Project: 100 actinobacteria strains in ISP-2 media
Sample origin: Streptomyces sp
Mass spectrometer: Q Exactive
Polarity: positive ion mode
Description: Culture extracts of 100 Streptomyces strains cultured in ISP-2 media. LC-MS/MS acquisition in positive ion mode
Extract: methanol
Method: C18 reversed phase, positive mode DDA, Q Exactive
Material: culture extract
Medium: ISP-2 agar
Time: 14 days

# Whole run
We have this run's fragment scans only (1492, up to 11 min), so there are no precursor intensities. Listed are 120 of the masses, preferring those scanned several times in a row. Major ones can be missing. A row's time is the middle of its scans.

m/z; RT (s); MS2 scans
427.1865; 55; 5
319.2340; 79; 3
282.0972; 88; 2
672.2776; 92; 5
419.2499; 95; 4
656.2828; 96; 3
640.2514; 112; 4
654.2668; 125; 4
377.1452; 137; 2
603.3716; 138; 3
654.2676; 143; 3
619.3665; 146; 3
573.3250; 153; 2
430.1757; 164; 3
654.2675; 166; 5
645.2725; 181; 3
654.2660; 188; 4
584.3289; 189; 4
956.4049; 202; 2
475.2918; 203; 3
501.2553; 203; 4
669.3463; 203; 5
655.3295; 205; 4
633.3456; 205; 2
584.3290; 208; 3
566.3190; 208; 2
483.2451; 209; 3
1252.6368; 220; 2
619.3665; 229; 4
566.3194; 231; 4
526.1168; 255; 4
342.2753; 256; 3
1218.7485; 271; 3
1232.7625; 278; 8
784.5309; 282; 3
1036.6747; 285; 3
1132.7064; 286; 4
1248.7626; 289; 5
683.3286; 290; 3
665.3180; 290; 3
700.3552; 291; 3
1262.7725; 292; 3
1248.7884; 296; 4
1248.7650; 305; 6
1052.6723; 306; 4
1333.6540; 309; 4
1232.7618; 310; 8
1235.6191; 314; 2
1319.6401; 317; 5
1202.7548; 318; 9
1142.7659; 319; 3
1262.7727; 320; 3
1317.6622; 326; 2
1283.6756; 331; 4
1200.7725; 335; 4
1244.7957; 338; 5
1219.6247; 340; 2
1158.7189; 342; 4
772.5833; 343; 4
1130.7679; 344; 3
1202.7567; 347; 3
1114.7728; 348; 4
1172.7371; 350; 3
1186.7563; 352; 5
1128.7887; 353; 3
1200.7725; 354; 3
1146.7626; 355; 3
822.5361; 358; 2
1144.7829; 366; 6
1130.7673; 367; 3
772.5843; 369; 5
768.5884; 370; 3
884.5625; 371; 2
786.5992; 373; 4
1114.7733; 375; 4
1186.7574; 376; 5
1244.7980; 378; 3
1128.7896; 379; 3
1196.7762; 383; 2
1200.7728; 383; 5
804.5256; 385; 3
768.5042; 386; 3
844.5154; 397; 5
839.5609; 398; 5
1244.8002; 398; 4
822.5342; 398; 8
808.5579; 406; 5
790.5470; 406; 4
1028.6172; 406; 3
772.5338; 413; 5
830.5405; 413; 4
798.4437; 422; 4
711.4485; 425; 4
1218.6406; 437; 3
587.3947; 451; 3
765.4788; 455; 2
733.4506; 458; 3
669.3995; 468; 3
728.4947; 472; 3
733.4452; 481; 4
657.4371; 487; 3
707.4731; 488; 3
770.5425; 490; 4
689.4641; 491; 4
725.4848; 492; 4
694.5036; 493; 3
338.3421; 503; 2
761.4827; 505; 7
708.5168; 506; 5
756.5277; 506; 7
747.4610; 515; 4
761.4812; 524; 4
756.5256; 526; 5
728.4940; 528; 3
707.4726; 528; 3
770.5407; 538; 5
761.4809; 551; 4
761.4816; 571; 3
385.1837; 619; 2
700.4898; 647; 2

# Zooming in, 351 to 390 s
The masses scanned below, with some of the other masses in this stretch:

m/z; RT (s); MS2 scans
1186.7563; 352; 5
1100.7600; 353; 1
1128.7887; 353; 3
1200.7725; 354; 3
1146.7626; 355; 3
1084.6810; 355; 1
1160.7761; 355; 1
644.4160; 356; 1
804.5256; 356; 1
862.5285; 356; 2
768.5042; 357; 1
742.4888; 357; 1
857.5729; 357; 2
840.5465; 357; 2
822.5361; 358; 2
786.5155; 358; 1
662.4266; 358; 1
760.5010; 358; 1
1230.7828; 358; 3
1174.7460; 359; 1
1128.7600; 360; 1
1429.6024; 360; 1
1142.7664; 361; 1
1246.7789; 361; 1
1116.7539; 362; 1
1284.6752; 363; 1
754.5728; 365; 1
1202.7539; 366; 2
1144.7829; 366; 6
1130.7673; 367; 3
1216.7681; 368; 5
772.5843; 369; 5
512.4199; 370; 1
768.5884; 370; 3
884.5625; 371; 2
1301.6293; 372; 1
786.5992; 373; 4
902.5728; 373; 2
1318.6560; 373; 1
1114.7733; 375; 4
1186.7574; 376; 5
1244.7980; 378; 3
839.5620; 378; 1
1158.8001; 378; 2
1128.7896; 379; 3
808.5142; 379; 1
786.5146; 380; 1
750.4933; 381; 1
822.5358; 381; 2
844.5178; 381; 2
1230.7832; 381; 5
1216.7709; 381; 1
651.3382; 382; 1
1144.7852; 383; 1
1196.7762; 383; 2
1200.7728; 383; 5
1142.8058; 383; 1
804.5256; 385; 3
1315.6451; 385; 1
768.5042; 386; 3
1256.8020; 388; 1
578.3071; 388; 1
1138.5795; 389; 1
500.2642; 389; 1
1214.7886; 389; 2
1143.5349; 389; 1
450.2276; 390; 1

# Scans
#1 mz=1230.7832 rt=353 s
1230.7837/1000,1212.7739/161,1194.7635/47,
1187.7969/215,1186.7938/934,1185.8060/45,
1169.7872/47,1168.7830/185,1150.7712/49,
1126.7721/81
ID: Tentatively Malolactomycin A, CN=C(NC)NCCCCCC=C(C)CC(C)C1OC(=O)C(C)C(O)C(C)=CCC(O)C(C)C(O)CC(O)C(C)C(O)CCC(C)C(O)CC2(O)OC(CC(OC(=O)CC(=O)O)CC(O)CC(O)CC(O)C(C)C(O)C=CC=CC1C)CC(O)C2O or a related isomer (C63H111N3O20, [M+H]+).
Fragment ions:
- 1126.7721 C60H108N3O16+
- 1150.7712 C62H108N3O16+
- 1168.7830 C62H110N3O17+
- 1186.7938 C62H112N3O18+
- 1194.7635 C63H108N3O18+
- 1212.7739 C63H110N3O19+
- 1230.7837 C63H112N3O20+ (precursor)
Possible structures for C63H111N3O20 [M+H]+ (probability):
- Malolactomycin A, CN=C(NC)NCCCCCC=C(C)CC(C)C1OC(=O)C(C)C(O)C(C)=CCC(O)C(C)C(O)CC(O)C(C)C(O)CCC(C)C(O)CC2(O)OC(CC(OC(=O)CC(=O)O)CC(O)CC(O)CC(O)C(C)C(O)C=CC=CC1C)CC(O)C2O: 0.28
- Malolactomycin B, CN=C(NC)NCCCCCC=C(C)CC(C)C1OC(=O)C(C)C(O)C(C)=CCC(O)C(C)C(O)CC(O)C(C)C(O)CCC(C)C(O)CC2(O)OC(CC(O)CC(OC(=O)CC(=O)O)CC(O)CC(O)C(C)C(O)C=CC=CC1C)CC(O)C2O: 0.11
- CN=C(NC)NCCCCC=C(C)CC(C)C1OC(=O)C(C)C(O)C(C)=CCC(O)C(C)C(O)CC(O)C(C)C(O)CCCC(C)C(O)CC2(O)OC(CC(OC(=O)CC(=O)O)CC(O)CC(O)CC(O)C(C)C(O)C=CC=CC1C)CC(O)C2O: 0.06
- Antibiotic RK 634, CN=C(NC)NCCCCCC=C(C)CC(C)C1OC(=O)C(C)C(O)C(C)=CCC(O)C(C)C(O)CC(O)C(C)C(O)CCC(C)C(O)CC2OC(CC(OC(=O)CC(=O)O)CC(O)CC(O)C(O)C(C)C(O)C(O)C=CC=CC1C)CC(O)C2O: 0.03
- other: 0.52

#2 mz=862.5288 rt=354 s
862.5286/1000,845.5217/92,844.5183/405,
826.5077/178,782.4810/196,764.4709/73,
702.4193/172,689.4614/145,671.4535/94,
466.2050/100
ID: Losses from the precursor: H2O to 844.5183, 2 H2O to 826.5077. No confident formula. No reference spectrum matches.

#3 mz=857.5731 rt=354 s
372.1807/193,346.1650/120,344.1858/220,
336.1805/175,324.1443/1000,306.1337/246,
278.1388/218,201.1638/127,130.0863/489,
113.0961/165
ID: Fragments with one fitting formula: 130.0863 C6H12NO2+, 113.0961 C7H13O+. No confident formula. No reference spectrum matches.

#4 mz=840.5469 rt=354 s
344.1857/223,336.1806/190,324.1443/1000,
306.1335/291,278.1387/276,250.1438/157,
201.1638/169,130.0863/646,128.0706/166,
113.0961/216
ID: Fragments with one fitting formula: 130.0863 C6H12NO2+, 128.0706 C6H10NO2+, 113.0961 C7H13O+. No confident formula. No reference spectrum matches.

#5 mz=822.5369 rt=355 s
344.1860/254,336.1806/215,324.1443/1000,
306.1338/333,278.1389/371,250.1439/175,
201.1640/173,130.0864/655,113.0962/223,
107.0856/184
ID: Best ion formula, uncertain: C45H76NO12+.
Fragment ions:
- 107.0856 C8H11+
- 113.0962 C7H13O+
- 130.0864 C6H12NO2+
- 201.1640 C15H21+
- 250.1439 C14H20NO3+
- 278.1389 C15H20NO4+
- 306.1338 C16H20NO5+
- 324.1443 C16H22NO6+
- 336.1806 C18H26NO5+
- 344.1860 C20H26NO4+
Possible structures for C45H75NO12 [M+H]+ (probability):
- Meridamycin, CCC1=CCC(C(C)=CC(C)C(C)O)OC(=O)C2CCCCN2C(=O)C(=O)C2(O)OC(CCC2C)CC(O)C(C)C(O)CC(O)CC(O)C(C)=CC(C)CC(C)C1O: 0.16
- other: 0.84

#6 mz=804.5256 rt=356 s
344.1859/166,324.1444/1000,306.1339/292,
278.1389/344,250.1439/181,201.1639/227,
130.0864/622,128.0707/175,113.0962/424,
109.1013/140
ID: Best ion formula, uncertain: C45H74NO11+.
Fragment ions:
- 109.1013 C8H13+
- 113.0962 C7H13O+
- 128.0707 C6H10NO2+
- 130.0864 C6H12NO2+
- 201.1639 C15H21+
- 250.1439 C14H20NO3+
- 278.1389 C15H20NO4+
- 306.1339 C16H20NO5+
- 324.1444 C16H22NO6+
- 344.1859 C20H26NO4+

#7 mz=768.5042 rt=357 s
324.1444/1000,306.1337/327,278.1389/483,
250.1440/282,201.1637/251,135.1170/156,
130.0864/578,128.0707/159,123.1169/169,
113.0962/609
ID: Fragments with one fitting formula: 135.1170 C10H15+, 130.0864 C6H12NO2+, 128.0707 C6H10NO2+, 123.1169 C9H15+, 113.0962 C7H13O+. No confident formula. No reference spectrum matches.

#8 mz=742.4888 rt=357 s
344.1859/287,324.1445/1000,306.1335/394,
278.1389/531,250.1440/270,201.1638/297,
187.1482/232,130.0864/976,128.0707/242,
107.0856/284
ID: Best ion formula, uncertain: C43H68NO9+. This ion alone may not settle the call.
Fragment ions:
- 107.0856 C8H11+
- 128.0707 C6H10NO2+
- 130.0864 C6H12NO2+
- 187.1482 C14H19+
- 201.1638 C15H21+
- 250.1440 C14H20NO3+
- 278.1389 C15H20NO4+
- 306.1335 C16H20NO5+
- 324.1445 C16H22NO6+
- 344.1859 C20H26NO4+

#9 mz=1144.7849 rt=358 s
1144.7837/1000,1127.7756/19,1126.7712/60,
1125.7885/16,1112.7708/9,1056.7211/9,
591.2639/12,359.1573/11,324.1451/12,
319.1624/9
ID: No confident formula. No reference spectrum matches.

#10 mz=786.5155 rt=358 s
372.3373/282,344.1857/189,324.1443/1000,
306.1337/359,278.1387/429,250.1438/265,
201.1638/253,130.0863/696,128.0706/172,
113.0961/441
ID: Fragments with one fitting formula: 130.0863 C6H12NO2+, 128.0706 C6H10NO2+, 113.0961 C7H13O+. No confident formula. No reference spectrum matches.

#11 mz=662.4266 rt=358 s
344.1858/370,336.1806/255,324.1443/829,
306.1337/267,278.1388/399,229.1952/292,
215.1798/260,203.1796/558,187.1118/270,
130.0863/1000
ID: C37H60NO9+; most likely C37H59NO9 as [M+H]+. No structure assigned.
Fragment ions:
- 130.0863 C6H12NO2+
- 187.1118 C13H15O+
- 203.1796 C15H23+
- 215.1798 C16H23+
- 229.1952 C17H25+
- 278.1388 C15H20NO4+
- 306.1337 C16H20NO5+
- 324.1443 C16H22NO6+
- 336.1806 C18H26NO5+
- 344.1858 C20H26NO4+

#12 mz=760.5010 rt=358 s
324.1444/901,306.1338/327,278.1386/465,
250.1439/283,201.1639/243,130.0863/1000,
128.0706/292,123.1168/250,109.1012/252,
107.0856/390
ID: C43H70NO10+; most likely C43H69NO10 as [M+H]+. No structure assigned.
Fragment ions:
- 107.0856 C8H11+
- 109.1012 C8H13+
- 123.1168 C9H15+
- 128.0706 C6H10NO2+
- 130.0863 C6H12NO2+
- 201.1639 C15H21+
- 250.1439 C14H20NO3+
- 278.1386 C15H20NO4+
- 306.1338 C16H20NO5+
- 324.1444 C16H22NO6+

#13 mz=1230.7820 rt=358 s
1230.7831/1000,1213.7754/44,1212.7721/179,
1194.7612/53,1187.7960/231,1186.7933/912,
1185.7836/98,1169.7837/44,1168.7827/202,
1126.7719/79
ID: Tentatively Malolactomycin A, CN=C(NC)NCCCCCC=C(C)CC(C)C1OC(=O)C(C)C(O)C(C)=CCC(O)C(C)C(O)CC(O)C(C)C(O)CCC(C)C(O)CC2(O)OC(CC(OC(=O)CC(=O)O)CC(O)CC(O)CC(O)C(C)C(O)C=CC=CC1C)CC(O)C2O or a related isomer (C63H111N3O20, [M+H]+).
Fragment ions:
- 1126.7719 C60H108N3O16+
- 1168.7827 C62H110N3O17+
- 1185.7836 C62H111N3O18+•
- 1186.7933 C62H112N3O18+
- 1194.7612 C63H108N3O18+
- 1212.7721 C63H110N3O19+
- 1230.7831 C63H112N3O20+ (precursor)
Possible structures for C63H111N3O20 [M+H]+ (probability):
- Malolactomycin A, CN=C(NC)NCCCCCC=C(C)CC(C)C1OC(=O)C(C)C(O)C(C)=CCC(O)C(C)C(O)CC(O)C(C)C(O)CCC(C)C(O)CC2(O)OC(CC(OC(=O)CC(=O)O)CC(O)CC(O)CC(O)C(C)C(O)C=CC=CC1C)CC(O)C2O: 0.28
- Malolactomycin B, CN=C(NC)NCCCCCC=C(C)CC(C)C1OC(=O)C(C)C(O)C(C)=CCC(O)C(C)C(O)CC(O)C(C)C(O)CCC(C)C(O)CC2(O)OC(CC(O)CC(OC(=O)CC(=O)O)CC(O)CC(O)C(C)C(O)C=CC=CC1C)CC(O)C2O: 0.11
- CN=C(NC)NCCCCC=C(C)CC(C)C1OC(=O)C(C)C(O)C(C)=CCC(O)C(C)C(O)CC(O)C(C)C(O)CCCC(C)C(O)CC2(O)OC(CC(OC(=O)CC(=O)O)CC(O)CC(O)CC(O)C(C)C(O)C=CC=CC1C)CC(O)C2O: 0.06
- Antibiotic RK 634, CN=C(NC)NCCCCCC=C(C)CC(C)C1OC(=O)C(C)C(O)C(C)=CCC(O)C(C)C(O)CC(O)C(C)C(O)CCC(C)C(O)CC2OC(CC(OC(=O)CC(=O)O)CC(O)CC(O)C(O)C(C)C(O)C(O)C=CC=CC1C)CC(O)C2O: 0.03
- other: 0.52

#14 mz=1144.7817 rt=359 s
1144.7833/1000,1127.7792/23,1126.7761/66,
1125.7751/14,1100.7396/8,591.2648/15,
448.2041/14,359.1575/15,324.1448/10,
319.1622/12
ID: No confident formula. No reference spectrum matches.

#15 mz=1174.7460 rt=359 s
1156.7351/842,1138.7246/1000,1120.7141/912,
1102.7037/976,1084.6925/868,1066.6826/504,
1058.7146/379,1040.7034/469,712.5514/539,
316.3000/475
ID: Losses from the precursor: H2O to 1156.7351, 2 H2O to 1138.7246, 3 H2O to 1120.7141. No confident formula. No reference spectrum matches.

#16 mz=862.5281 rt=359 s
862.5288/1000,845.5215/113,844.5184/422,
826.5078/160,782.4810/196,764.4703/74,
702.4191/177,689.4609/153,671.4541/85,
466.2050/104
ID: Losses from the precursor: H2O to 844.5184, 2 H2O to 826.5078. No confident formula. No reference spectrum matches.

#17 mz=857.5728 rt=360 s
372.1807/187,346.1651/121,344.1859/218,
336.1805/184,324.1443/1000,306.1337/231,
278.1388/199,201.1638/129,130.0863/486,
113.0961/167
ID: Fragments with one fitting formula: 130.0863 C6H12NO2+, 113.0961 C7H13O+. No confident formula. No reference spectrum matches.

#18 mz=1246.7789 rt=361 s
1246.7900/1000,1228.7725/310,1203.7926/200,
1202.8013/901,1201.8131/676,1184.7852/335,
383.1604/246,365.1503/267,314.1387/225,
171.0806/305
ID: No confident formula. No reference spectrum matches.

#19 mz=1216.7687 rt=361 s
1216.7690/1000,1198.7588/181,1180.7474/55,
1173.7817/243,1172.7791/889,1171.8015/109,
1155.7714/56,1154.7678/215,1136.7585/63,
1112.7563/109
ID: C62H110N3O20+; most likely C62H109N3O20 as [M+H]+. No structure assigned.
Fragment ions:
- 1112.7563 C59H106N3O16+
- 1136.7585 C61H106N3O16+
- 1154.7678 C61H108N3O17+
- 1172.7791 C61H110N3O18+
- 1180.7474 C62H106N3O18+
- 1198.7588 C62H108N3O19+
- 1216.7690 C62H110N3O20+ (precursor)
Possible structures for C62H109N3O20 [M+H]+ (probability):
- Malolactomycin C, CNC(=N)NCCCCCC=C(C)CC(C)C1OC(=O)C(C)C(O)C(C)=CCC(O)C(C)C(O)CC(O)C(C)C(O)CCC(C)C(O)CC2(O)OC(CC(OC(=O)CC(=O)O)CC(O)CC(O)CC(O)C(C)C(O)C=CC=CC1C)CC(O)C2O: 0.46
- CNC(=N)NCCCCCC=C(C)CC(C)C1OC(=O)C(C)C(O)C(C)=CCC(O)C(C)C(O)CC(O)C(C)C(O)CCC(C)C(O)CC2(O)OC(CC(O)CC(OC(=O)CC(=O)O)CC(O)CC(O)C(C)C(O)C=CC=CC1C)CC(O)C2O (in silico): 0.04
- other: 0.50

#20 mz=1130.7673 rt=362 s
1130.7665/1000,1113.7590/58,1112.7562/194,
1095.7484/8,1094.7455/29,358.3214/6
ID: Losses from the precursor: H2O to 1112.7562, 2 H2O to 1094.7455. No confident formula. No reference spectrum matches.

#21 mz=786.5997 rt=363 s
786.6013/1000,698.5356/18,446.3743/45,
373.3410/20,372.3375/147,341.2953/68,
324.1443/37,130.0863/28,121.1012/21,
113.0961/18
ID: Fragments with one fitting formula: 130.0863 C6H12NO2+, 121.1012 C9H13+, 113.0961 C7H13O+. No confident formula. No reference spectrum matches.

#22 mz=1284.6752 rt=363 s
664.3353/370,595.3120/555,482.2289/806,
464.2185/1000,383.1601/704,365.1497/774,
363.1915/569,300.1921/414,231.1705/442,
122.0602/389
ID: Fragments with one fitting formula: 122.0602 C7H8NO+. No confident formula. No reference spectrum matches.

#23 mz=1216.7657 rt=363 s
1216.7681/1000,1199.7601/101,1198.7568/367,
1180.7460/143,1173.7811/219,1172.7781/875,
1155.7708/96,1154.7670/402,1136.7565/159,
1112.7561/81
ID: C62H110N3O20+; most likely C62H109N3O20 as [M+H]+. No structure assigned.
Fragment ions:
- 1112.7561 C59H106N3O16+
- 1136.7565 C61H106N3O16+
- 1154.7670 C61H108N3O17+
- 1172.7781 C61H110N3O18+
- 1180.7460 C62H106N3O18+
- 1198.7568 C62H108N3O19+
- 1216.7681 C62H110N3O20+ (precursor)
Possible structures for C62H109N3O20 [M+H]+ (probability):
- Malolactomycin C, CNC(=N)NCCCCCC=C(C)CC(C)C1OC(=O)C(C)C(O)C(C)=CCC(O)C(C)C(O)CC(O)C(C)C(O)CCC(C)C(O)CC2(O)OC(CC(OC(=O)CC(=O)O)CC(O)CC(O)CC(O)C(C)C(O)C=CC=CC1C)CC(O)C2O: 0.46
- CNC(=N)NCCCCCC=C(C)CC(C)C1OC(=O)C(C)C(O)C(C)=CCC(O)C(C)C(O)CC(O)C(C)C(O)CCC(C)C(O)CC2(O)OC(CC(O)CC(OC(=O)CC(=O)O)CC(O)CC(O)C(C)C(O)C=CC=CC1C)CC(O)C2O (in silico): 0.04
- other: 0.50

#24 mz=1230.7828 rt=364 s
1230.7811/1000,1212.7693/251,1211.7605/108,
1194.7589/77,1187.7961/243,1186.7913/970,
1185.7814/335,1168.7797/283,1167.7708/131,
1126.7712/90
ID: Tentatively Malolactomycin A, CN=C(NC)NCCCCCC=C(C)CC(C)C1OC(=O)C(C)C(O)C(C)=CCC(O)C(C)C(O)CC(O)C(C)C(O)CCC(C)C(O)CC2(O)OC(CC(OC(=O)CC(=O)O)CC(O)CC(O)CC(O)C(C)C(O)C=CC=CC1C)CC(O)C2O or a related isomer (C63H111N3O20, [M+H]+).

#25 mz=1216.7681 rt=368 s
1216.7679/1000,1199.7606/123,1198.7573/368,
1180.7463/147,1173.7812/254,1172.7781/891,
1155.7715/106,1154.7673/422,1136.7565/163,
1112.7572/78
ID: C62H110N3O20+; most likely C62H109N3O20 as [M+H]+. No structure assigned.
Fragment ions:
- 1112.7572 C59H106N3O16+
- 1136.7565 C61H106N3O16+
- 1154.7673 C61H108N3O17+
- 1172.7781 C61H110N3O18+
- 1180.7463 C62H106N3O18+
- 1198.7573 C62H108N3O19+
- 1216.7679 C62H110N3O20+ (precursor)
Possible structures for C62H109N3O20 [M+H]+ (probability):
- Malolactomycin C, CNC(=N)NCCCCCC=C(C)CC(C)C1OC(=O)C(C)C(O)C(C)=CCC(O)C(C)C(O)CC(O)C(C)C(O)CCC(C)C(O)CC2(O)OC(CC(OC(=O)CC(=O)O)CC(O)CC(O)CC(O)C(C)C(O)C=CC=CC1C)CC(O)C2O: 0.46
- CNC(=N)NCCCCCC=C(C)CC(C)C1OC(=O)C(C)C(O)C(C)=CCC(O)C(C)C(O)CC(O)C(C)C(O)CCC(C)C(O)CC2(O)OC(CC(O)CC(OC(=O)CC(=O)O)CC(O)CC(O)C(C)C(O)C=CC=CC1C)CC(O)C2O (in silico): 0.04
- other: 0.50

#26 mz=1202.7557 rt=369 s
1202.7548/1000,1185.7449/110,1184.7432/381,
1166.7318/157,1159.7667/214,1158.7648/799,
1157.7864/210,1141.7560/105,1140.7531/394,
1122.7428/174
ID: Best ion formula, uncertain: C61H108N3O20+.
Fragment ions:
- 1122.7428 C60H104N3O16+
- 1140.7531 C60H106N3O17+
- 1158.7648 C60H108N3O18+
- 1166.7318 C61H104N3O18+
- 1184.7432 C61H106N3O19+
- 1202.7548 C61H108N3O20+ (precursor)

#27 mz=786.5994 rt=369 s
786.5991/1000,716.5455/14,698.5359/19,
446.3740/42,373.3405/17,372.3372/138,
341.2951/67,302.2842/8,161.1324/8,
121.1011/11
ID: Fragments with one fitting formula: 161.1324 C12H17+, 121.1011 C9H13+. No confident formula. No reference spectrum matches.

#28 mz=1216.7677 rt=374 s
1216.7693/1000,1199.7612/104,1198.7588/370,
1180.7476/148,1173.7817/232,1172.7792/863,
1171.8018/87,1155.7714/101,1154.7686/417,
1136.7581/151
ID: C62H110N3O20+; most likely C62H109N3O20 as [M+H]+. No structure assigned.
Fragment ions:
- 1136.7581 C61H106N3O16+
- 1154.7686 C61H108N3O17+
- 1172.7792 C61H110N3O18+
- 1180.7476 C62H106N3O18+
- 1198.7588 C62H108N3O19+
- 1216.7693 C62H110N3O20+ (precursor)
Possible structures for C62H109N3O20 [M+H]+ (probability):
- Malolactomycin C, CNC(=N)NCCCCCC=C(C)CC(C)C1OC(=O)C(C)C(O)C(C)=CCC(O)C(C)C(O)CC(O)C(C)C(O)CCC(C)C(O)CC2(O)OC(CC(OC(=O)CC(=O)O)CC(O)CC(O)CC(O)C(C)C(O)C=CC=CC1C)CC(O)C2O: 0.46
- CNC(=N)NCCCCCC=C(C)CC(C)C1OC(=O)C(C)C(O)C(C)=CCC(O)C(C)C(O)CC(O)C(C)C(O)CCC(C)C(O)CC2(O)OC(CC(O)CC(OC(=O)CC(=O)O)CC(O)CC(O)C(C)C(O)C=CC=CC1C)CC(O)C2O (in silico): 0.04
- other: 0.50

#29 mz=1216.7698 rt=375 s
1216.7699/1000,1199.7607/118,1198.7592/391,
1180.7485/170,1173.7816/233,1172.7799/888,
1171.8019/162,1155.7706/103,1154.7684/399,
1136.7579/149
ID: C62H110N3O20+; most likely C62H109N3O20 as [M+H]+. No structure assigned.
Fragment ions:
- 1136.7579 C61H106N3O16+
- 1154.7684 C61H108N3O17+
- 1172.7799 C61H110N3O18+
- 1180.7485 C62H106N3O18+
- 1198.7592 C62H108N3O19+
- 1216.7699 C62H110N3O20+ (precursor)
Possible structures for C62H109N3O20 [M+H]+ (probability):
- Malolactomycin C, CNC(=N)NCCCCCC=C(C)CC(C)C1OC(=O)C(C)C(O)C(C)=CCC(O)C(C)C(O)CC(O)C(C)C(O)CCC(C)C(O)CC2(O)OC(CC(OC(=O)CC(=O)O)CC(O)CC(O)CC(O)C(C)C(O)C=CC=CC1C)CC(O)C2O: 0.46
- CNC(=N)NCCCCCC=C(C)CC(C)C1OC(=O)C(C)C(O)C(C)=CCC(O)C(C)C(O)CC(O)C(C)C(O)CCC(C)C(O)CC2(O)OC(CC(O)CC(OC(=O)CC(=O)O)CC(O)CC(O)C(C)C(O)C=CC=CC1C)CC(O)C2O (in silico): 0.04
- other: 0.50

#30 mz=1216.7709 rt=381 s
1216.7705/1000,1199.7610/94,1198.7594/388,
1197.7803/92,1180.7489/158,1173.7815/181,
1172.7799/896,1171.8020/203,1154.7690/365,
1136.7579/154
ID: C62H110N3O20+; most likely C62H109N3O20 as [M+H]+. No structure assigned.
Fragment ions:
- 1136.7579 C61H106N3O16+
- 1154.7690 C61H108N3O17+
- 1172.7799 C61H110N3O18+
- 1180.7489 C62H106N3O18+
- 1198.7594 C62H108N3O19+
- 1216.7705 C62H110N3O20+ (precursor)
Possible structures for C62H109N3O20 [M+H]+ (probability):
- Malolactomycin C, CNC(=N)NCCCCCC=C(C)CC(C)C1OC(=O)C(C)C(O)C(C)=CCC(O)C(C)C(O)CC(O)C(C)C(O)CCC(C)C(O)CC2(O)OC(CC(OC(=O)CC(=O)O)CC(O)CC(O)CC(O)C(C)C(O)C=CC=CC1C)CC(O)C2O: 0.46
- CNC(=N)NCCCCCC=C(C)CC(C)C1OC(=O)C(C)C(O)C(C)=CCC(O)C(C)C(O)CC(O)C(C)C(O)CCC(C)C(O)CC2(O)OC(CC(O)CC(OC(=O)CC(=O)O)CC(O)CC(O)C(C)C(O)C=CC=CC1C)CC(O)C2O (in silico): 0.04
- other: 0.50

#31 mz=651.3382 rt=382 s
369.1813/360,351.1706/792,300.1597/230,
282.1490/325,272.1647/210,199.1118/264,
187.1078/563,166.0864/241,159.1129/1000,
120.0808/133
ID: Fragments with one fitting formula: 166.0864 C9H12NO2+, 159.1129 C7H15N2O2+, 120.0808 C8H10N+. No confident formula. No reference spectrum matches.

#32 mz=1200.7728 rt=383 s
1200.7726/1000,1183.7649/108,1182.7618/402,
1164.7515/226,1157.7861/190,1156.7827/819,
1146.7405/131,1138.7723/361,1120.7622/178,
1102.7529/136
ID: Losses from the precursor: H2O to 1182.7618, 2 H2O to 1164.7515, CO2 to 1156.7827, 3 H2O to 1146.7405. No confident formula. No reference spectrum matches.

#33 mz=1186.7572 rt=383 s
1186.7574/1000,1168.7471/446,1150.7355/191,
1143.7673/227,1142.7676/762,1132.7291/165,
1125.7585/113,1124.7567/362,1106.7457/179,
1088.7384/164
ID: Losses from the precursor: H2O to 1168.7471, 2 H2O to 1150.7355, CO2 to 1142.7676. No confident formula. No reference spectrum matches.

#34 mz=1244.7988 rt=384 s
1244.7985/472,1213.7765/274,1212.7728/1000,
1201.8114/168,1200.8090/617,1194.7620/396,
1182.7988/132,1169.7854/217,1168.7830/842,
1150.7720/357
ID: Losses from the precursor: CH4O to 1212.7728, CO2 to 1200.8090. No confident formula. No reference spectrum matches.

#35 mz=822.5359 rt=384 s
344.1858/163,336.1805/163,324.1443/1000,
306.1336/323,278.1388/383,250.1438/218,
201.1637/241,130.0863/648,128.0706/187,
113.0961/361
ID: Best ion formula, uncertain: C45H76NO12+.
Fragment ions:
- 113.0961 C7H13O+
- 128.0706 C6H10NO2+
- 130.0863 C6H12NO2+
- 201.1637 C15H21+
- 250.1438 C14H20NO3+
- 278.1388 C15H20NO4+
- 306.1336 C16H20NO5+
- 324.1443 C16H22NO6+
- 336.1805 C18H26NO5+
- 344.1858 C20H26NO4+
Possible structures for C45H75NO12 [M+H]+ (probability):
- Meridamycin, CCC1=CCC(C(C)=CC(C)C(C)O)OC(=O)C2CCCCN2C(=O)C(=O)C2(O)OC(CCC2C)CC(O)C(C)C(O)CC(O)CC(O)C(C)=CC(C)CC(C)C1O: 0.16
- other: 0.84

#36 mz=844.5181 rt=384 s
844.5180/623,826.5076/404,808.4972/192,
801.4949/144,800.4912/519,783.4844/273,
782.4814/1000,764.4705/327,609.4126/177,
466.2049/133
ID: Best ion formula, uncertain: C45H75NNaO12+.
Fragment ions:
- 466.2049 C21H33NNaO9+
- 609.4126 C36H58NaO6+
- 782.4814 C43H69NNaO10+
- 800.4912 C43H71NNaO11+
- 826.5076 C45H73NNaO11+
- 844.5180 C45H75NNaO12+ (precursor)

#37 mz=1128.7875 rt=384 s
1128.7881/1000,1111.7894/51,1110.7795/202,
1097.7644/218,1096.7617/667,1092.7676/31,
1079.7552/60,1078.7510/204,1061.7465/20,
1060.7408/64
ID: Losses from the precursor: H2O to 1110.7795, CH4O to 1096.7617. No confident formula. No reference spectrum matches.

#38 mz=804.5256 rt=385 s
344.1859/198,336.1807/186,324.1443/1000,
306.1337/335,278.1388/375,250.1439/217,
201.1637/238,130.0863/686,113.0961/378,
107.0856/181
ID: Best ion formula, uncertain: C45H74NO11+.
Fragment ions:
- 107.0856 C8H11+
- 113.0961 C7H13O+
- 130.0863 C6H12NO2+
- 201.1637 C15H21+
- 250.1439 C14H20NO3+
- 278.1388 C15H20NO4+
- 306.1337 C16H20NO5+
- 324.1443 C16H22NO6+
- 336.1807 C18H26NO5+
- 344.1859 C20H26NO4+

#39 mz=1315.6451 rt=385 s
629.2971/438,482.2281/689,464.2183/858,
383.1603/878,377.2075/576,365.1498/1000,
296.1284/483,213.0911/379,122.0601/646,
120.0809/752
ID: Fragments with one fitting formula: 122.0601 C7H8NO+, 120.0809 C8H10N+. Commonly read as 120.0809 (phenylalanine immonium), though other structures fit. No confident formula. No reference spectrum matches.

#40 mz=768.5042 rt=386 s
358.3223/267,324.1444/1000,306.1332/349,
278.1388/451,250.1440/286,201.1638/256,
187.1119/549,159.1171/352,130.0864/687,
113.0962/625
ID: Fragments with one fitting formula: 159.1171 C12H15+, 130.0864 C6H12NO2+, 113.0962 C7H13O+. No confident formula. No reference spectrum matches.

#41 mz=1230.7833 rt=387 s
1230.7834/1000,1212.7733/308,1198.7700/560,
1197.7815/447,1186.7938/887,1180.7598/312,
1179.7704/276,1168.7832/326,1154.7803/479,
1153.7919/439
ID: Tentatively Malolactomycin A, CN=C(NC)NCCCCCC=C(C)CC(C)C1OC(=O)C(C)C(O)C(C)=CCC(O)C(C)C(O)CC(O)C(C)C(O)CCC(C)C(O)CC2(O)OC(CC(OC(=O)CC(=O)O)CC(O)CC(O)CC(O)C(C)C(O)C=CC=CC1C)CC(O)C2O or a related isomer (C63H111N3O20, [M+H]+).
Fragment ions:
- 1168.7832 C62H110N3O17+
- 1186.7938 C62H112N3O18+
- 1212.7733 C63H110N3O19+
- 1230.7834 C63H112N3O20+ (precursor)
Possible structures for C63H111N3O20 [M+H]+ (probability):
- Malolactomycin A, CN=C(NC)NCCCCCC=C(C)CC(C)C1OC(=O)C(C)C(O)C(C)=CCC(O)C(C)C(O)CC(O)C(C)C(O)CCC(C)C(O)CC2(O)OC(CC(OC(=O)CC(=O)O)CC(O)CC(O)CC(O)C(C)C(O)C=CC=CC1C)CC(O)C2O: 0.18
- Malolactomycin B, CN=C(NC)NCCCCCC=C(C)CC(C)C1OC(=O)C(C)C(O)C(C)=CCC(O)C(C)C(O)CC(O)C(C)C(O)CCC(C)C(O)CC2(O)OC(CC(O)CC(OC(=O)CC(=O)O)CC(O)CC(O)C(C)C(O)C=CC=CC1C)CC(O)C2O: 0.08
- other: 0.74

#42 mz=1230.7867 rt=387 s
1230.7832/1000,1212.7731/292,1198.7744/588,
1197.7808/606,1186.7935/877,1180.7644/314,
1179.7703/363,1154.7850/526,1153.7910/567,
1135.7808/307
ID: Tentatively Malolactomycin A, CN=C(NC)NCCCCCC=C(C)CC(C)C1OC(=O)C(C)C(O)C(C)=CCC(O)C(C)C(O)CC(O)C(C)C(O)CCC(C)C(O)CC2(O)OC(CC(OC(=O)CC(=O)O)CC(O)CC(O)CC(O)C(C)C(O)C=CC=CC1C)CC(O)C2O or a related isomer (C63H111N3O20, [M+H]+).

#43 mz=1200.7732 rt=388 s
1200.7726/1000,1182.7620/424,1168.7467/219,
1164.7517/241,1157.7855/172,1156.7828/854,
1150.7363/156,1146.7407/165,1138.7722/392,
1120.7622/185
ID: Losses from the precursor: H2O to 1182.7620, CH4O to 1168.7467, 2 H2O to 1164.7517, CO2 to 1156.7828. No confident formula. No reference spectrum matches.

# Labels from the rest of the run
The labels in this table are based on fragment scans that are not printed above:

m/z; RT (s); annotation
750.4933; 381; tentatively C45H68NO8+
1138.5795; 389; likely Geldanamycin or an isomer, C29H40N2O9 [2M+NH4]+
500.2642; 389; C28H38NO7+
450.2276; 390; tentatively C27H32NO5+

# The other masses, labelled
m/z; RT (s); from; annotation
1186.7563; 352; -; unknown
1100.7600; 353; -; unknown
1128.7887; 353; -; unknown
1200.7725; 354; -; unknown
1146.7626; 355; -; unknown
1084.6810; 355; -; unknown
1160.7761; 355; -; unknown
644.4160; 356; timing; probably [M+H-H2O]+ of the molecule that gives 662.4266 (C37H59NO9)
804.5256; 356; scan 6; tentatively C45H74NO11+
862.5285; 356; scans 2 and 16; unknown
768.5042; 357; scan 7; unknown
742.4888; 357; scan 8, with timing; probably [M+H-H2O]+ of the molecule that gives 760.5010 (C43H69NO10)
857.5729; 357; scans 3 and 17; unknown
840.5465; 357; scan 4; unknown
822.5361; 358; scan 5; tentatively C45H76NO12+
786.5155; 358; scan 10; unknown
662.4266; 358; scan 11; probably C37H59NO9 [M+H]+
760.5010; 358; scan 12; probably C43H69NO10 [M+H]+
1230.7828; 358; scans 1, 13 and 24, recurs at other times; tentatively Malolactomycin A or an isomer, C63H111N3O20 [M+H]+ (perhaps background, or a peak's tail)
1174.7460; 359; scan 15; unknown
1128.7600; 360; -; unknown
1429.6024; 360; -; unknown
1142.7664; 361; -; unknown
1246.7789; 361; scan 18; unknown
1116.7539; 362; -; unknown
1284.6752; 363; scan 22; unknown
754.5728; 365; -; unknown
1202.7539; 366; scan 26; tentatively C61H108N3O20+
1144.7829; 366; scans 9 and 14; unknown
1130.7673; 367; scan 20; unknown
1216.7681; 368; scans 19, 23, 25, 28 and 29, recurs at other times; probably C62H109N3O20 [M+H]+ (perhaps background, or a peak's tail)
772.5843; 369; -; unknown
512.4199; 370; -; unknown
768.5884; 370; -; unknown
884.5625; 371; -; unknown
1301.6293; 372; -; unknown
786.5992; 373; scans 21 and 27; unknown
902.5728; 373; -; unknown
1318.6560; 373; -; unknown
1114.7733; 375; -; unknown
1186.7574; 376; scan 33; unknown
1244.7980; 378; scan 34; unknown
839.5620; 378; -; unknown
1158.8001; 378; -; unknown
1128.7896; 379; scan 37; unknown
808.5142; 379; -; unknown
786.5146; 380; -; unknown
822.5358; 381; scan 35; tentatively C45H76NO12+
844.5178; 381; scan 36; tentatively C45H75NNaO12+
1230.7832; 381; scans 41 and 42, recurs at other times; tentatively Malolactomycin A or an isomer, C63H111N3O20 [M+H]+ (perhaps background, or a peak's tail)
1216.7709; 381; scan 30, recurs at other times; probably C62H109N3O20 [M+H]+ (perhaps background, or a peak's tail)
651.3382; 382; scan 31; unknown
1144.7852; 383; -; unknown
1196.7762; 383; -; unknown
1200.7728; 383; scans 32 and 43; unknown
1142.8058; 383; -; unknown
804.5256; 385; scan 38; tentatively C45H74NO11+
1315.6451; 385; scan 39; unknown
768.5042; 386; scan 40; unknown
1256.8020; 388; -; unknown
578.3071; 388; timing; probably [M+NH4]+ of the molecule that gives 1138.5795 (likely Geldanamycin or an isomer)
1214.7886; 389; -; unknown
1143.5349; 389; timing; probably [2M+Na]+ of the molecule that gives 1138.5795 (likely Geldanamycin or an isomer)

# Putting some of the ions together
- At 358 s, 2 masses probably come from one molecule, C37H59NO9: 662.4266 [M+H]+ and 644.4160 [M+H-H2O]+.
- At 358 s, 2 masses probably come from one molecule, C43H69NO10: 760.5010 [M+H]+ and 742.4888 [M+H-H2O]+.
- At 389 s, 3 masses probably come from one molecule, likely Geldanamycin or an isomer (C29H40N2O9): 1138.5795 [2M+NH4]+, 578.3071 [M+NH4]+ and 1143.5349 [2M+Na]+.